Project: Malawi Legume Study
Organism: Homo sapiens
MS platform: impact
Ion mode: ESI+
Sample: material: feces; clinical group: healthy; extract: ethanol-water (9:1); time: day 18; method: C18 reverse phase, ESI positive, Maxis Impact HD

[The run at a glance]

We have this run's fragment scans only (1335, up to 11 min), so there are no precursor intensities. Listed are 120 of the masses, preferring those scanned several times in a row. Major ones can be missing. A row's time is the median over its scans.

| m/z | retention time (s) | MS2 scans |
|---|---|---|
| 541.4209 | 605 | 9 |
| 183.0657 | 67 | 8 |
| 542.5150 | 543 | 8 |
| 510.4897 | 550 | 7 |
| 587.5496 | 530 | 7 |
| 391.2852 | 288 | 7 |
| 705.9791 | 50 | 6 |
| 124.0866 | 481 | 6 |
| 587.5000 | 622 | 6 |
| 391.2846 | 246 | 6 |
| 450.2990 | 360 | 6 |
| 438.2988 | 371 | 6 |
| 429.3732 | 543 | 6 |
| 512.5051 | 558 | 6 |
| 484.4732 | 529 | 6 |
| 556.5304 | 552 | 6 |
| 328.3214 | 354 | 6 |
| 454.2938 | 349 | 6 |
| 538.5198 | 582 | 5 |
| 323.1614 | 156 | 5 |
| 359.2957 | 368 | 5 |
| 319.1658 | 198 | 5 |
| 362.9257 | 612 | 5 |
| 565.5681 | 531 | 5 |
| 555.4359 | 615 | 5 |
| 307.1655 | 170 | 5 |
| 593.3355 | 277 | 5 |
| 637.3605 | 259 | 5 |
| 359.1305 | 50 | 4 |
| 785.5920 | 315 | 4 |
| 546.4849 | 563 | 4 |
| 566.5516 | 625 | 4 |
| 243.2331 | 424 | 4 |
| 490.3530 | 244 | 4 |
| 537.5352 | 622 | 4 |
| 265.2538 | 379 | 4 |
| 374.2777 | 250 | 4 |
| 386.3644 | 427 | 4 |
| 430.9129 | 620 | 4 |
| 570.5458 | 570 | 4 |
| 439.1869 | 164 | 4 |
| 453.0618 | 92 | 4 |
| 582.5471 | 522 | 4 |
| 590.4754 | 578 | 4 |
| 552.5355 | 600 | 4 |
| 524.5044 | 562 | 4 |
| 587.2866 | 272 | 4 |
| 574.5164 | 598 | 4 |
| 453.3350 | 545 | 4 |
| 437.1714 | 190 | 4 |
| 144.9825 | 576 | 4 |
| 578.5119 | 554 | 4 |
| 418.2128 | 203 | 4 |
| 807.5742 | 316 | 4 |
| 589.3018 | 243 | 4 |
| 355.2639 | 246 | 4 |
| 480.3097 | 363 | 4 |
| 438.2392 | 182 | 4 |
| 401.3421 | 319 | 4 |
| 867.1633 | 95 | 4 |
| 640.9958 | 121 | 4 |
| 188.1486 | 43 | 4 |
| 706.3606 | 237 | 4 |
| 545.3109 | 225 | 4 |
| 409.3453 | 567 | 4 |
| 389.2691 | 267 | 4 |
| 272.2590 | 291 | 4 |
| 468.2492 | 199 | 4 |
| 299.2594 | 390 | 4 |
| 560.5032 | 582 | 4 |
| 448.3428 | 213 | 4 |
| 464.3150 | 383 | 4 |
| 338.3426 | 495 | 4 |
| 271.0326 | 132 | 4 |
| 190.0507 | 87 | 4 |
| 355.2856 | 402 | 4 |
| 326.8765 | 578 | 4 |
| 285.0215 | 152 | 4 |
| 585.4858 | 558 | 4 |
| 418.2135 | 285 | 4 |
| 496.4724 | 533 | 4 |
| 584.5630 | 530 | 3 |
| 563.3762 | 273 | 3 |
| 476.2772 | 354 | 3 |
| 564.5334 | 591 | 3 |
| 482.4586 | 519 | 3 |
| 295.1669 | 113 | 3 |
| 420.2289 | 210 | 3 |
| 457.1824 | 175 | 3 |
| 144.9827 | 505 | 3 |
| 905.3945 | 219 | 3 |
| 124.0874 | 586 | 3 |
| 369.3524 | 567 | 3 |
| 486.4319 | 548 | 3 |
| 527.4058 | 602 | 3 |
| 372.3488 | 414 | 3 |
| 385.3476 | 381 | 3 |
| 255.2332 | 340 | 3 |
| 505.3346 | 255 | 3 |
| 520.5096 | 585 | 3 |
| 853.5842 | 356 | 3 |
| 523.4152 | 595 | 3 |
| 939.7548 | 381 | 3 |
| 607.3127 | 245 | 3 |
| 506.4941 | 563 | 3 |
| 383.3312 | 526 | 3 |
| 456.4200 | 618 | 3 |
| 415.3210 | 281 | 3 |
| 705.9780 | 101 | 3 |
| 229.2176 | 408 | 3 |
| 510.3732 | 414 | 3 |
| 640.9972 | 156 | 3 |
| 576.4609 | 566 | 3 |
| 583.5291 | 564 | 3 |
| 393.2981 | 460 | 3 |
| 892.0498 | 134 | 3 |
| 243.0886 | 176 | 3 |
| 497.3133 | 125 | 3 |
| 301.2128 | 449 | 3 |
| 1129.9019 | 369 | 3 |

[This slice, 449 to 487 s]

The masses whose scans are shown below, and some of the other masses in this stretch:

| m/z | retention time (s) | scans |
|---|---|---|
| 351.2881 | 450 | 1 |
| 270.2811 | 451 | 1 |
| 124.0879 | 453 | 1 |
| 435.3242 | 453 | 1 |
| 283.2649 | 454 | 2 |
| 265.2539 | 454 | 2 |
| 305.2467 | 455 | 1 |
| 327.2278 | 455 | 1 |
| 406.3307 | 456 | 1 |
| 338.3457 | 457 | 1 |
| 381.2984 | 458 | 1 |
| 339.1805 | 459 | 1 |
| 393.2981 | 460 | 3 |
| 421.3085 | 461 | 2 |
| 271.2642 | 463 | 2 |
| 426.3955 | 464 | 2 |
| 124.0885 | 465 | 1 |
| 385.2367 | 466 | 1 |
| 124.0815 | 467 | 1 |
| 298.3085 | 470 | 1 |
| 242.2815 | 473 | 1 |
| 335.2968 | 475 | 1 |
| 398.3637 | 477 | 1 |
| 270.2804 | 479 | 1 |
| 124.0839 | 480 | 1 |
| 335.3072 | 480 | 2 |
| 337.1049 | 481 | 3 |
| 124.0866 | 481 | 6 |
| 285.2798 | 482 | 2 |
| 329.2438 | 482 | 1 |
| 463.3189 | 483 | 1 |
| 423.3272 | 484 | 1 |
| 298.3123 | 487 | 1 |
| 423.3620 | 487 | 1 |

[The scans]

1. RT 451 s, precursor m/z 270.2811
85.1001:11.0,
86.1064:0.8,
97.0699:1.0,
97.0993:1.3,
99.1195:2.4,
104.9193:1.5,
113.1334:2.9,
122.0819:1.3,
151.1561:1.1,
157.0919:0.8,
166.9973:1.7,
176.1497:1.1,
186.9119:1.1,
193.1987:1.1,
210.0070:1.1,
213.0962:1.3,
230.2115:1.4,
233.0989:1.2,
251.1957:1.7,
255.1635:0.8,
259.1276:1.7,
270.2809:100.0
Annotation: Tentative composition C17H36NO+. This scan alone may not settle the call.

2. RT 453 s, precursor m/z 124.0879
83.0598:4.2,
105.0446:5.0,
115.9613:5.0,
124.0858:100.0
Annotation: Ion formula C6H10N3+; adduct and structure open. This scan alone may not settle the call.

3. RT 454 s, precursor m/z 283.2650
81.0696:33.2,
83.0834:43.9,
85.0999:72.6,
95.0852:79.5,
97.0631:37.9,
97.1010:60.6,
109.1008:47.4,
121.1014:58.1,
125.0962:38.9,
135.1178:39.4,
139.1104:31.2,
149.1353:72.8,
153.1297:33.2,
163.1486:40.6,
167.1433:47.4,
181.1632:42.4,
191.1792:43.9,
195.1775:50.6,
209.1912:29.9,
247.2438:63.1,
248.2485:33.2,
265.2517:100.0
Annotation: Ion formula C18H35O2+; adduct and structure open.
Annotated peaks: 81.0696 = C6H9+; 85.0999 = C6H13+; 95.0852 = C7H11+; 97.1010 = C7H13+; 109.1008 = C8H13+; 121.1014 = C9H13+; 125.0962 = C8H13O+; 135.1178 = C10H15+; 139.1104 = C9H15O+; 167.1433 = C11H19O+; 209.1912 = C14H25O+ loss of C4H10O; 247.2438 = C18H31+ loss of 2 H2O; 265.2517 = C18H33O+ loss of H2O

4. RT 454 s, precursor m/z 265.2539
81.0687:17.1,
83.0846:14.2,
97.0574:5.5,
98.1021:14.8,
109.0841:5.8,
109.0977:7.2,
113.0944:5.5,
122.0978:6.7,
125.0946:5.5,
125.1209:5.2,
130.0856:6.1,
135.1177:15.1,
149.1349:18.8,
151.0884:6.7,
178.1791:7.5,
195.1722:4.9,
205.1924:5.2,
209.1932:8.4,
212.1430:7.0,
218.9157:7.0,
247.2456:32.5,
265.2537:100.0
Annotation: Ion formula C18H33O+; adduct and structure open.

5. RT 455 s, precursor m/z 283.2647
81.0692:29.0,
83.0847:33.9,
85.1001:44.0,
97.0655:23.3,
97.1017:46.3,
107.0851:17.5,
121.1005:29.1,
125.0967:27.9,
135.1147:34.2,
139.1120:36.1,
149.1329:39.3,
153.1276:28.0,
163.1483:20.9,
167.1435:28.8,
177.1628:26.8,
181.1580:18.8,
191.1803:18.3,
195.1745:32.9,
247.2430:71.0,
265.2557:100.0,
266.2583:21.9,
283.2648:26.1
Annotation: Ion formula C18H35O2+; adduct and structure open. Likely class: Fatty Acyls.
Annotated peaks: 81.0692 = C6H9+; 83.0847 = C6H11+; 85.1001 = C6H13+; 97.0655 = C6H9O+; 97.1017 = C7H13+; 107.0851 = C8H11+; 121.1005 = C9H13+; 125.0967 = C8H13O+; 139.1120 = C9H15O+; 149.1329 = C11H17+; 153.1276 = C10H17O+; 167.1435 = C11H19O+; 181.1580 = C12H21O+; 195.1745 = C13H23O+ loss of C5H12O; 247.2430 = C18H31+ loss of 2 H2O; 265.2557 = C18H33O+ loss of H2O; 283.2648 = precursor

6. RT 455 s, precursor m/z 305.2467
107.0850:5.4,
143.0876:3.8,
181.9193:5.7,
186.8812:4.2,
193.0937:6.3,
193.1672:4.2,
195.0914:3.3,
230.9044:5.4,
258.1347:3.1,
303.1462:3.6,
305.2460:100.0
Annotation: Tentative composition C20H33O2+. This scan alone may not settle the call.

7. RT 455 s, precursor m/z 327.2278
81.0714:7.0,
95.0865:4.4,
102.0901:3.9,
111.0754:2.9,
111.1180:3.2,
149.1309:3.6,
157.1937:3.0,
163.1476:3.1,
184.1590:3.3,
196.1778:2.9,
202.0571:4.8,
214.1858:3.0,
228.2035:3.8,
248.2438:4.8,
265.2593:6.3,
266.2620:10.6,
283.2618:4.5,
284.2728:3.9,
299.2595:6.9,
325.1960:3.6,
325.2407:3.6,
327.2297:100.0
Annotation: Tentative composition C20H32NaO2+. Another ion of the same compound would help confirm this.

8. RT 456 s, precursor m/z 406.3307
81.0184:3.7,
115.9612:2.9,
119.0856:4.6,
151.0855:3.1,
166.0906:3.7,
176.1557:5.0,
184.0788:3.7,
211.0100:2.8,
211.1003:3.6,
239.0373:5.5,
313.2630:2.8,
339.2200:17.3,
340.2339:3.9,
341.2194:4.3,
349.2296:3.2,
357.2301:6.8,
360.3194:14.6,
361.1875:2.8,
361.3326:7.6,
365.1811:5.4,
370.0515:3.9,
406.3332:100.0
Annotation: Tentative composition C25H44NO3+. This scan alone may not settle the call.

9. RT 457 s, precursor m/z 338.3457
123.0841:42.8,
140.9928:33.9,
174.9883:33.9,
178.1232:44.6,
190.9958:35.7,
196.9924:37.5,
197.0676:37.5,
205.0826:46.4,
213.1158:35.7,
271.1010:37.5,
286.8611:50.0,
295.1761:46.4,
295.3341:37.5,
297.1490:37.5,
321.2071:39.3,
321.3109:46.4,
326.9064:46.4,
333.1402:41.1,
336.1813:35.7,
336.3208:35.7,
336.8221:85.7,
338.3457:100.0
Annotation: Tentative composition C22H44NO+. This scan alone may not settle the call.

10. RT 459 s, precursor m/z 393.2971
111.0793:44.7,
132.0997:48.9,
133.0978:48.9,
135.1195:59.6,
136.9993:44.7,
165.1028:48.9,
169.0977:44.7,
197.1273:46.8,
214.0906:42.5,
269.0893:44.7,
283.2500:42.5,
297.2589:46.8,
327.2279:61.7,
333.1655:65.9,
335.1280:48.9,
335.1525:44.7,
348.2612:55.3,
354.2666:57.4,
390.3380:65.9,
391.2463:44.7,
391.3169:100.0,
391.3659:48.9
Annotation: Tentative composition C24H41O4+. This scan alone may not settle the call.

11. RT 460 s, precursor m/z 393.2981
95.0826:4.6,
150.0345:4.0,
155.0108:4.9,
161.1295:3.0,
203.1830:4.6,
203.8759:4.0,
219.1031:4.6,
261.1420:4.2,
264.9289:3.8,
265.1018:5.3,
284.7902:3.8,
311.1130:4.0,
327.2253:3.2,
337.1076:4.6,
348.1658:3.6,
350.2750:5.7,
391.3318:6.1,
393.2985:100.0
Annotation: Tentative composition C24H41O4+. This scan alone may not settle the call.

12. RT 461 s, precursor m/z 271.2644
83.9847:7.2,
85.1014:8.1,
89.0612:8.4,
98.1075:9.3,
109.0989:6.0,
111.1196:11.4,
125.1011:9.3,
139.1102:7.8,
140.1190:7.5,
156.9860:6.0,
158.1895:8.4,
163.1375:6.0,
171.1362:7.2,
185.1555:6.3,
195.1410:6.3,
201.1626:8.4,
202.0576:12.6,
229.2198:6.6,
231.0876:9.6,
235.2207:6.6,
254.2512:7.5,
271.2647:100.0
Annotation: Tentative composition C17H35O2+.

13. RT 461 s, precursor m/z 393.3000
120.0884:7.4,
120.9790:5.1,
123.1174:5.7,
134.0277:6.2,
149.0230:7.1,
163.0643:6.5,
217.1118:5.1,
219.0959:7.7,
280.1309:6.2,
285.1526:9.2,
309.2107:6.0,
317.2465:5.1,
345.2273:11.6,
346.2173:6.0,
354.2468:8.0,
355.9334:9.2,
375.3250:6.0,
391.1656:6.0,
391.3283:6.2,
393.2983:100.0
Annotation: Tentative composition C24H41O4+. This scan alone may not settle the call.

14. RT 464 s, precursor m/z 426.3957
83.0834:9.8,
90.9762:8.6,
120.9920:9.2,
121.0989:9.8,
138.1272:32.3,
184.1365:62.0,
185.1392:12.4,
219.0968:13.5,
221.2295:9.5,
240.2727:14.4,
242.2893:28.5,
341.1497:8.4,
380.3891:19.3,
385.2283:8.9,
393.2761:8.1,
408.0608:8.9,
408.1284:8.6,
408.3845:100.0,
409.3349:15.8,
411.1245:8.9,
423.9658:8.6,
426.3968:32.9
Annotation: Tentative composition C26H52NO3+.
Annotated peaks: 138.1272 = C9H16N+; 380.3891 = C25H50NO+ loss of CH2O2; 408.3845 = C26H50NO2+ loss of H2O; 426.3968 = precursor

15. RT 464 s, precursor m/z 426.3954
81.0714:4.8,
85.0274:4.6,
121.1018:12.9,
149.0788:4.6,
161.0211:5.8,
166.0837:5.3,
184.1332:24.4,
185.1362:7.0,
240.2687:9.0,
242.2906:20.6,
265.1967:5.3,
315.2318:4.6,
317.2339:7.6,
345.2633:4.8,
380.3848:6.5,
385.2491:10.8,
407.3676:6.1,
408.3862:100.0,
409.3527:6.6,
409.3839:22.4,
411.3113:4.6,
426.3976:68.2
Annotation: Ion formula C26H52NO3+; adduct and structure open. This scan alone may not settle the call.
Annotated peaks: 81.0714 = C6H9+; 85.0274 = C4H5O2+; 121.1018 = C9H13+; 184.1332 = C10H18NO2+; 240.2687 = C16H34N+; 408.3862 = C26H50NO2+ loss of H2O; 426.3976 = precursor

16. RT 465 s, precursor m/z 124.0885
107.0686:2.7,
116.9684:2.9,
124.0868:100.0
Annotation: Tentative composition C6H10N3+. This scan alone may not settle the call.

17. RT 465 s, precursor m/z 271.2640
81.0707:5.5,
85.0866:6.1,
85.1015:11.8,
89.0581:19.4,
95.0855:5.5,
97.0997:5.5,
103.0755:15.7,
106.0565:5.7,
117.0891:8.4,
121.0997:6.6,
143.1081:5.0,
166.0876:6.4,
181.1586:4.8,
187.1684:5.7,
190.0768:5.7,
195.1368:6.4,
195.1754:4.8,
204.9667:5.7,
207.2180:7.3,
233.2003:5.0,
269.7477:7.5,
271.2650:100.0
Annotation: Ion C17H35O2+, likely [M+H]+ of C17H34O2; structure open.

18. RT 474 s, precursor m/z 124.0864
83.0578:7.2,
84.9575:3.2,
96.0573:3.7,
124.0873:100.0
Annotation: Tentative composition C6H10N3+.

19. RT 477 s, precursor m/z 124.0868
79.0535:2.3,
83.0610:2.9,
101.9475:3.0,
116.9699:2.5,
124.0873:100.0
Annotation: Tentative composition C6H10N3+.

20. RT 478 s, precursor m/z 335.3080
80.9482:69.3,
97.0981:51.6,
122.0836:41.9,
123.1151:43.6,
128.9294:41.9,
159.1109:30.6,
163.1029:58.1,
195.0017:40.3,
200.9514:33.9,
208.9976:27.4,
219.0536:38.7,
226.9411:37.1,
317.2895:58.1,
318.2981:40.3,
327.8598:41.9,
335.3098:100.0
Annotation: Tentative composition C21H39N2O+. This scan alone may not settle the call. Much of the strong signal is not assigned to this ion.

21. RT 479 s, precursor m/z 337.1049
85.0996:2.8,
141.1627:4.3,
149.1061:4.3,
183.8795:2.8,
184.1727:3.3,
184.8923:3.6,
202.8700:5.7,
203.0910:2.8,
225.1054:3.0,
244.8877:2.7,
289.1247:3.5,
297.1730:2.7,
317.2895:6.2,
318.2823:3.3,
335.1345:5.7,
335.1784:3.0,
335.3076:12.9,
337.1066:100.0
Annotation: Tentative composition C18H18NaO5+. This scan alone may not settle the call.

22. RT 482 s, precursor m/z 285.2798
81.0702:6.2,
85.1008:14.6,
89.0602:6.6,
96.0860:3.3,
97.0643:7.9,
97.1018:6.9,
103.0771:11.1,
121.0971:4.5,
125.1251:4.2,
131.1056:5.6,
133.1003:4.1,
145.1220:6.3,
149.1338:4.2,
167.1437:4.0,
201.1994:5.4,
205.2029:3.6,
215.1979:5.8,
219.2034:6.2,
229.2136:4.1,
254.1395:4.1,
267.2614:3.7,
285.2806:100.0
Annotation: Ion formula C18H37O2+; adduct and structure open.

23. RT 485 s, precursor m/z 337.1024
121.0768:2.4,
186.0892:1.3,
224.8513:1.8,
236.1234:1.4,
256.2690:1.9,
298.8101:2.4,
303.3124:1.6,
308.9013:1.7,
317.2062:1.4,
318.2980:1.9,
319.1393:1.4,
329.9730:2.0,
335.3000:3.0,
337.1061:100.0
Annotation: Tentative composition C18H18NaO5+. This scan alone may not settle the call.

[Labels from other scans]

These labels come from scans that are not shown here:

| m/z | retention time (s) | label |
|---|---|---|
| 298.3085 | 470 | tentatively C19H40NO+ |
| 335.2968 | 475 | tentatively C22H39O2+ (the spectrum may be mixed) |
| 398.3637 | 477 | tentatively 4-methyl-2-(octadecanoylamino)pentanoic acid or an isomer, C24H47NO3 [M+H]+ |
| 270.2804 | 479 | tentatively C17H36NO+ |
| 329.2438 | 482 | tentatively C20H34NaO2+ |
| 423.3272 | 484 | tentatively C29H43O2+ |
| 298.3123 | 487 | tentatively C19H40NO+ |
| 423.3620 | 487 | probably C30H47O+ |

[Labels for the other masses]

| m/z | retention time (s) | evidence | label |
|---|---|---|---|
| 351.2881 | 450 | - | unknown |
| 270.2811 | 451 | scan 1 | tentatively C17H36NO+ |
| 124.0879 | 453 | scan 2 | probably C6H10N3+ |
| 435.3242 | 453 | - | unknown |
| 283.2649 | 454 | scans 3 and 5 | C18H35O2+ |
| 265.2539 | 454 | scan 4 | probably C18H33O+ |
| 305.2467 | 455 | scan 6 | tentatively C20H33O2+ |
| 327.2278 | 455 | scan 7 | tentatively C20H32NaO2+ |
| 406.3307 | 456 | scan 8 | tentatively C25H44NO3+ |
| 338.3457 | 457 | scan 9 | tentatively C22H44NO+ |
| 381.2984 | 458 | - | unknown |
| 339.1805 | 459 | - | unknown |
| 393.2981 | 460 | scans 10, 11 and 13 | tentatively C24H41O4+ |
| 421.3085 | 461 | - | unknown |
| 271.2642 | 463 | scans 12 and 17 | probably C17H34O2 [M+H]+ |
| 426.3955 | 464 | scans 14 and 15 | tentatively C26H52NO3+ |
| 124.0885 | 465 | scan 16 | tentatively C6H10N3+ |
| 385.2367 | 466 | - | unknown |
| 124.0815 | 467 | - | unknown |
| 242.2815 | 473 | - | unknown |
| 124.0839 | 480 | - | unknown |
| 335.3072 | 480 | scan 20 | tentatively C21H39N2O+ (the spectrum may be mixed) |
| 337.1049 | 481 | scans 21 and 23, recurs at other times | tentatively C18H18NaO5+ (perhaps background, or a peak's tail) |
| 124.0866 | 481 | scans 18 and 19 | tentatively C6H10N3+ |
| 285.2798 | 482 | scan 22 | probably C18H37O2+ |
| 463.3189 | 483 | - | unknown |